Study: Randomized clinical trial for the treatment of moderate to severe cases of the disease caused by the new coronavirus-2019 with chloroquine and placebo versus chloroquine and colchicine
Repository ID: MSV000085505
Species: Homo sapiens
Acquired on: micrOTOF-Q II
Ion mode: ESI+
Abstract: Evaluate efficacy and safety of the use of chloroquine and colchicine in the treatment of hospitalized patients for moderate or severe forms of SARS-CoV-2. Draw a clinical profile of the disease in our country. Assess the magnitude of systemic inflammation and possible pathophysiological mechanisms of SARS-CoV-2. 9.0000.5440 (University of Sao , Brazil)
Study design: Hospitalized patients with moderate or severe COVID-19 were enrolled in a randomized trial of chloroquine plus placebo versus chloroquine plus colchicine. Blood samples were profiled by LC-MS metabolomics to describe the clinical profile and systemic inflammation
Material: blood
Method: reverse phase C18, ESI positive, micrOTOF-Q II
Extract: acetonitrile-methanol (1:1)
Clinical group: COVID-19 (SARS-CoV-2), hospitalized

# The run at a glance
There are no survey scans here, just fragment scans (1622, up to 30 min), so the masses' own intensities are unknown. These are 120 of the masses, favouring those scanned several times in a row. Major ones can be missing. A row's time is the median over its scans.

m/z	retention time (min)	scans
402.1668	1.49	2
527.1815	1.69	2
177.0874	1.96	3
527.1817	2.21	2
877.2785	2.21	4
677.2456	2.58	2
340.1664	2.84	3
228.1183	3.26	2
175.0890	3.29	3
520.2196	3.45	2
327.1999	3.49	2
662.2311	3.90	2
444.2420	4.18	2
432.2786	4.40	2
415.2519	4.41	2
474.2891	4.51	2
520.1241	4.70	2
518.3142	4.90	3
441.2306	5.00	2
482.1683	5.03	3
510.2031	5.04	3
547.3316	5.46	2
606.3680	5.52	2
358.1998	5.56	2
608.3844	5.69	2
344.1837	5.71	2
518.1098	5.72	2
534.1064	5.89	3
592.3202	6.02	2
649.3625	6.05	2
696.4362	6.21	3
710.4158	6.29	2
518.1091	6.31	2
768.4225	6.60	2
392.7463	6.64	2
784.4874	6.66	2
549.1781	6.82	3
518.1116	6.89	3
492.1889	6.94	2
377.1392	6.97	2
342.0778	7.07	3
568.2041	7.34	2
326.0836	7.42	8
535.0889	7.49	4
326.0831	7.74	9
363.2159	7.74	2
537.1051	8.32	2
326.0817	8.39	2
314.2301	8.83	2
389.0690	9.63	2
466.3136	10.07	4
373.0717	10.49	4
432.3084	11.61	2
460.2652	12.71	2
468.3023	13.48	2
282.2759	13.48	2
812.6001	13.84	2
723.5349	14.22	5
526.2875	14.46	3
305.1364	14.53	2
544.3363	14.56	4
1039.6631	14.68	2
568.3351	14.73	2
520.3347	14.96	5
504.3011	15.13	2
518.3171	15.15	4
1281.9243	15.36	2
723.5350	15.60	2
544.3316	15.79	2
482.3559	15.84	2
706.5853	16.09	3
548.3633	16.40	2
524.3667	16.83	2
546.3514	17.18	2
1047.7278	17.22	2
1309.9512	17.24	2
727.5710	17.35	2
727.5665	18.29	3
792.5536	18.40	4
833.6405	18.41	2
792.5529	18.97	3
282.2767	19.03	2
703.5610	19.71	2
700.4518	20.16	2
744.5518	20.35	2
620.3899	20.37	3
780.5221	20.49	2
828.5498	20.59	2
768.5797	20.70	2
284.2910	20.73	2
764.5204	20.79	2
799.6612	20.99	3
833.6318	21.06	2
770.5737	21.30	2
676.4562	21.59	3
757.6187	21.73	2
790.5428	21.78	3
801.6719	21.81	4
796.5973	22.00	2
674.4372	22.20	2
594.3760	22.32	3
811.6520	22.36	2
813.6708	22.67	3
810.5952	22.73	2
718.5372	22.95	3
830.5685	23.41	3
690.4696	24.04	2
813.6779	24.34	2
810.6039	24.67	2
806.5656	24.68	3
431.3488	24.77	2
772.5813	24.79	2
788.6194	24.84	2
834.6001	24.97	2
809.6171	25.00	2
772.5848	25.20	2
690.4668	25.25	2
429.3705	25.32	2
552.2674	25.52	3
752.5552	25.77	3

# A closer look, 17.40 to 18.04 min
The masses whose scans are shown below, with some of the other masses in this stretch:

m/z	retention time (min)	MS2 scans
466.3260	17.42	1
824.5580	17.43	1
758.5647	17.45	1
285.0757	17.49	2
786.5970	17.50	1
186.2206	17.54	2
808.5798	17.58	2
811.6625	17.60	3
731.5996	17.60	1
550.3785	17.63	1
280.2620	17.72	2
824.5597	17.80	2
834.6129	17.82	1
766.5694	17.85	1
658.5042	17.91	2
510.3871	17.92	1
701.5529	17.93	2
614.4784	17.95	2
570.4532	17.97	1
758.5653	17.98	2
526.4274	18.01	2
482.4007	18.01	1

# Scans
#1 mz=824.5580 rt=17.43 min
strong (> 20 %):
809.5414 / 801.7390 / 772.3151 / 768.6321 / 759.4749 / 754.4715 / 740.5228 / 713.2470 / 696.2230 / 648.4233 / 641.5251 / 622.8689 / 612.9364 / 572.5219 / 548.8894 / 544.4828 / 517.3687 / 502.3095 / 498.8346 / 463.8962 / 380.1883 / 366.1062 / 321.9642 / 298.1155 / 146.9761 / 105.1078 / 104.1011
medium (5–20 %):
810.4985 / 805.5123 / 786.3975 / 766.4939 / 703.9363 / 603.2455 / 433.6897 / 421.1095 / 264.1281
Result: Tentative composition C44H84KNO8P+. This ion alone may not settle the call.

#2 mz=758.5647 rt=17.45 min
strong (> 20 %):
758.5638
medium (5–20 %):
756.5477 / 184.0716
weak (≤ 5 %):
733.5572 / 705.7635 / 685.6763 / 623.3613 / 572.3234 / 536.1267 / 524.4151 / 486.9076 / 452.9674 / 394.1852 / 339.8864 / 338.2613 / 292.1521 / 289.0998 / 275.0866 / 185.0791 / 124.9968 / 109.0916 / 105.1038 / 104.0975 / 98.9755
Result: Ion formula C42H81NO8P+; adduct and structure open.

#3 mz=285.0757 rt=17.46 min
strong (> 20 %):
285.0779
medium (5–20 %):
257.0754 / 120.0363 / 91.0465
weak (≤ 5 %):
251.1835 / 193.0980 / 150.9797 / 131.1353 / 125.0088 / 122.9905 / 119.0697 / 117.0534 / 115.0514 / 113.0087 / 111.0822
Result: Small ions: 119.0697 C5H11O3+, 117.0534 C5H9O3+.

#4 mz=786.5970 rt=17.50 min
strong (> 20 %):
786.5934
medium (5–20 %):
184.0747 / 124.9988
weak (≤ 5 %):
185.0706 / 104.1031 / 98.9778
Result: Lipid: PC 36:2 (C44H84NO8P, [M+H]+).
Fragment ions:
  m/z 786.5934 precursor
  m/z 184.0747 C12H10NO+
  m/z 124.9988 C2H6O4P+

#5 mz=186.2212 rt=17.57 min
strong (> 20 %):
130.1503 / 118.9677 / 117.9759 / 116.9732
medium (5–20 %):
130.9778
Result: Tentative composition C12H28N+. Much of the strong signal is not assigned to this ion.

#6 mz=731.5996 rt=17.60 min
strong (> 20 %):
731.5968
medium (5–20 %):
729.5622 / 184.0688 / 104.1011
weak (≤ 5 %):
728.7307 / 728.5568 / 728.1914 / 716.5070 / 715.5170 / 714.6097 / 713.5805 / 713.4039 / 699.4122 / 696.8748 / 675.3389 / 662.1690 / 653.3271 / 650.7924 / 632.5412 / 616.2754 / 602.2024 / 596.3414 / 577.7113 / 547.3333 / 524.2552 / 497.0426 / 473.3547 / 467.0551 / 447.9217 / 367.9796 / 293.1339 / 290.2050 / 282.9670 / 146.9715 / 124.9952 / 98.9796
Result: Tentative composition C41H84N2O6P+. This scan alone may not settle the call.

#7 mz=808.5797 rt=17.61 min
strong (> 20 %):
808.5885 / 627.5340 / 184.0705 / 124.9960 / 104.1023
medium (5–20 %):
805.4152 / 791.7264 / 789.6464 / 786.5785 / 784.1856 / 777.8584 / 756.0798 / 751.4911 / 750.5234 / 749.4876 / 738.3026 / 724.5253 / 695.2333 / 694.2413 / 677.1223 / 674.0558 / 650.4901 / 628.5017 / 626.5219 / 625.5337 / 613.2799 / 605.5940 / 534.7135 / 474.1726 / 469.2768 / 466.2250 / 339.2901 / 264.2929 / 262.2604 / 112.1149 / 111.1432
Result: PC 38:5, C46H82NO8P, [M+H]+; phosphatidylcholine by its class-specific fragments.
Fragment ions:
  m/z 808.5885 precursor
  m/z 724.5253 C41H75NO7P+ loss of C5H8O
  m/z 627.5340 C41H71O4+
  m/z 605.5940 C44H77+
  m/z 339.2901 C21H39O3+

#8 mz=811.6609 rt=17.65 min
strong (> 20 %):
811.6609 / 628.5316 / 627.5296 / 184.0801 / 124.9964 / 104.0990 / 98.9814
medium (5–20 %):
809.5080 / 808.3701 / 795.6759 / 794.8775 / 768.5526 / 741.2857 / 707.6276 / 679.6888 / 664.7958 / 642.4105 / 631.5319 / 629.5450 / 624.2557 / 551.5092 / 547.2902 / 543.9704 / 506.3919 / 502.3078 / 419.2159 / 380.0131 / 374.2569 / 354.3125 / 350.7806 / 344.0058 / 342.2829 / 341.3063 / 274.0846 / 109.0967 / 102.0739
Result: Tentative composition C47H92N2O6P+. This scan alone may not settle the call.

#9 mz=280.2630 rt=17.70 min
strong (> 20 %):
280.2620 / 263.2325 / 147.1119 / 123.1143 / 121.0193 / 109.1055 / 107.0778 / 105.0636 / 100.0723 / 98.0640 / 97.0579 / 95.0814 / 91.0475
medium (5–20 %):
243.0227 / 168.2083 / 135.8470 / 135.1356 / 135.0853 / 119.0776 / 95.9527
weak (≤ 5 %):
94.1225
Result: Tentative composition C18H34NO+. Much of the strong signal is not assigned to this ion.

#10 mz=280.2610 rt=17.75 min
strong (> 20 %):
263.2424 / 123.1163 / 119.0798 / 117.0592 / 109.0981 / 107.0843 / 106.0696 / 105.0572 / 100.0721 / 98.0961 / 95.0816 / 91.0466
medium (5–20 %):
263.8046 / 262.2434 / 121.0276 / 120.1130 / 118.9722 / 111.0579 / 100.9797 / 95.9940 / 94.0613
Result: Small ions: 120.1130 C4H14N3O+, 98.0961 C6H12N+.

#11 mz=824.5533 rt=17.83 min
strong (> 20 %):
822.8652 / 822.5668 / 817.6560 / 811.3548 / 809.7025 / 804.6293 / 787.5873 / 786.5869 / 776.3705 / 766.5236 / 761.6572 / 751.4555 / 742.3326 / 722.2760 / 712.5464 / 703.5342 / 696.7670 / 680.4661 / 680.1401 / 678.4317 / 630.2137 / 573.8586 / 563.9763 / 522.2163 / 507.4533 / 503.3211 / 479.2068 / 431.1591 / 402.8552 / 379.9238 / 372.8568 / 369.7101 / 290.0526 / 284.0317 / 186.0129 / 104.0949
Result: Tentative composition C44H84KNO8P+. This ion alone may not settle the call. Much of the strong signal is not assigned to this ion.

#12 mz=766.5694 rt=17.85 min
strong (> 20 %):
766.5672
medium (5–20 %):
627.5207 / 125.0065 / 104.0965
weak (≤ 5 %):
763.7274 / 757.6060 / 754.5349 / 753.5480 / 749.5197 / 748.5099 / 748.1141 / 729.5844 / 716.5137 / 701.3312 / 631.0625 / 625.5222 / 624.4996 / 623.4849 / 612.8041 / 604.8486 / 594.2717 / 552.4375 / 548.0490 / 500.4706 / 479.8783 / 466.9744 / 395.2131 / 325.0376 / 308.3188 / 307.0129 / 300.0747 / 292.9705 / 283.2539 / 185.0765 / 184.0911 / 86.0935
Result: Tentative composition C44H81NO7P+. This scan alone may not settle the call.

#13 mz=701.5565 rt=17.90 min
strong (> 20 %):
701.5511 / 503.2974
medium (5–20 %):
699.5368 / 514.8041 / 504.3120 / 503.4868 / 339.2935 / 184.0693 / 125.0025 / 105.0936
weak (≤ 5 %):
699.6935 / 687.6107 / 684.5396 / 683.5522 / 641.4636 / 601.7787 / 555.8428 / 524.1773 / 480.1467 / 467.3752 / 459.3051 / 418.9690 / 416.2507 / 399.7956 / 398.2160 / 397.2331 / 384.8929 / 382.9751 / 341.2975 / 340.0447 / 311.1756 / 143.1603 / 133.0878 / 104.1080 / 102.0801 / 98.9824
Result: Tentative composition C39H78N2O6P+.

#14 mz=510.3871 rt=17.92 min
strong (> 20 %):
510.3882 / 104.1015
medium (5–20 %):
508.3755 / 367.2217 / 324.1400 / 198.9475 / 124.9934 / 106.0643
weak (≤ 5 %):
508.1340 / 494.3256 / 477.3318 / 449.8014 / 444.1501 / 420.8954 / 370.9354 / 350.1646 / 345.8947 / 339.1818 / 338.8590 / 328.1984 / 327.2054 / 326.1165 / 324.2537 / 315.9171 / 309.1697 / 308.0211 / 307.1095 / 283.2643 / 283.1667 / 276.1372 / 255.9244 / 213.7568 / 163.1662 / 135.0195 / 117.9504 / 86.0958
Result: Tentative composition C26H57NO6P+. This scan alone may not settle the call.

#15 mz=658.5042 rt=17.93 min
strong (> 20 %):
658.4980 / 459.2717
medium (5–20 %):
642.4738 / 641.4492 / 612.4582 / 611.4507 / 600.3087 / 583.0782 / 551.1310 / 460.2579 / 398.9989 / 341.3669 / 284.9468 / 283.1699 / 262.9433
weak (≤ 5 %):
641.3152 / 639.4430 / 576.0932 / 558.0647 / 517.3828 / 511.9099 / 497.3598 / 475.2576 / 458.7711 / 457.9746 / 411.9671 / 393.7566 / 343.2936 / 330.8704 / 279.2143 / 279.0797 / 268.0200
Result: Tentative formulas, best first: C40H68NO6+, score 0.15.

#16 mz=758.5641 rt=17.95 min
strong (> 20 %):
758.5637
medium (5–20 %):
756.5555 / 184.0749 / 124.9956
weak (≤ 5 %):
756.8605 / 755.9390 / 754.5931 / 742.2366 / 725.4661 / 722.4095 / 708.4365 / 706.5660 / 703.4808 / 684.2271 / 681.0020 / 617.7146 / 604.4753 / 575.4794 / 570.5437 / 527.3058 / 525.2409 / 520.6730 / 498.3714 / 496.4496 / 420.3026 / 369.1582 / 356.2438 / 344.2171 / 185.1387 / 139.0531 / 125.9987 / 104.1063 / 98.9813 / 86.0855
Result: Fragments are those of a phosphatidylcholine. Mass fits PC 34:2, C42H80NO8P, as [M+H]+.
Fragment ions:
  m/z 758.5637 precursor
  m/z 498.3714 C28H53NO4P+
  m/z 344.2171 C14H35NO6P+
  m/z 184.0749 C12H10NO+
  m/z 104.1063 C5H14NO+

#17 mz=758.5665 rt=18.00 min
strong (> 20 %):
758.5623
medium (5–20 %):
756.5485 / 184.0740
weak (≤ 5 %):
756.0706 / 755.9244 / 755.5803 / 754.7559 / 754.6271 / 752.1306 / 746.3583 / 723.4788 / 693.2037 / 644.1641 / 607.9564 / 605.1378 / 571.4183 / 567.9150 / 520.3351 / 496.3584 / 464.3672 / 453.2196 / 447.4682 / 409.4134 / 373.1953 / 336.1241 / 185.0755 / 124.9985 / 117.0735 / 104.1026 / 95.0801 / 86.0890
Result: Ion formula C42H81NO8P+; adduct and structure open.

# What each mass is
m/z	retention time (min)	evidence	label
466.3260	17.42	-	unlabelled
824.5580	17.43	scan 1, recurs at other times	tentatively C44H84KNO8P+ (perhaps background, or a peak's tail)
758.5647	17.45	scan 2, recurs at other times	probably C42H81NO8P+ (perhaps background, or a peak's tail)
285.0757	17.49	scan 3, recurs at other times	unlabelled (perhaps background, or a peak's tail)
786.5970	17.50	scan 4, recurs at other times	PC 36:2, C44H84NO8P [M+H]+ (perhaps background, or a peak's tail)
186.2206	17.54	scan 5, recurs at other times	tentatively C12H28N+ (the spectrum may be mixed) (perhaps background, or a peak's tail)
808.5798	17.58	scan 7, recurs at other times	PC 38:5, C46H82NO8P [M+H]+ (perhaps background, or a peak's tail)
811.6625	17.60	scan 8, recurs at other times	tentatively C47H92N2O6P+ (perhaps background, or a peak's tail)
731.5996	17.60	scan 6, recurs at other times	tentatively C41H84N2O6P+ (perhaps background, or a peak's tail)
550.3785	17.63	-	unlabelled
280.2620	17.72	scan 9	tentatively C18H34NO+ (the spectrum may be mixed)
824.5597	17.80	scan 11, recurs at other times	tentatively C44H84KNO8P+ (the spectrum may be mixed) (perhaps background, or a peak's tail)
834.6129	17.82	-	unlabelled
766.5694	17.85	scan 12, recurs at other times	tentatively C44H81NO7P+ (perhaps background, or a peak's tail)
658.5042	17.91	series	probably an ethoxylated polymer, one of a series 44.026 Da apart in neutral mass
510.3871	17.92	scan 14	tentatively C26H57NO6P+
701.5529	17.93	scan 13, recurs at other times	tentatively C39H78N2O6P+ (perhaps background, or a peak's tail)
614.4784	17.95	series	probably an ethoxylated polymer, one of a series 44.026 Da apart in neutral mass
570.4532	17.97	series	probably an ethoxylated polymer, one of a series 44.026 Da apart in neutral mass
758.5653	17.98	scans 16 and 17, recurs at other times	PC 34:2, C42H80NO8P [M+H]+ (perhaps background, or a peak's tail)
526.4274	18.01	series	probably an ethoxylated polymer, one of a series 44.026 Da apart in neutral mass
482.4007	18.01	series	probably an ethoxylated polymer, one of a series 44.026 Da apart in neutral mass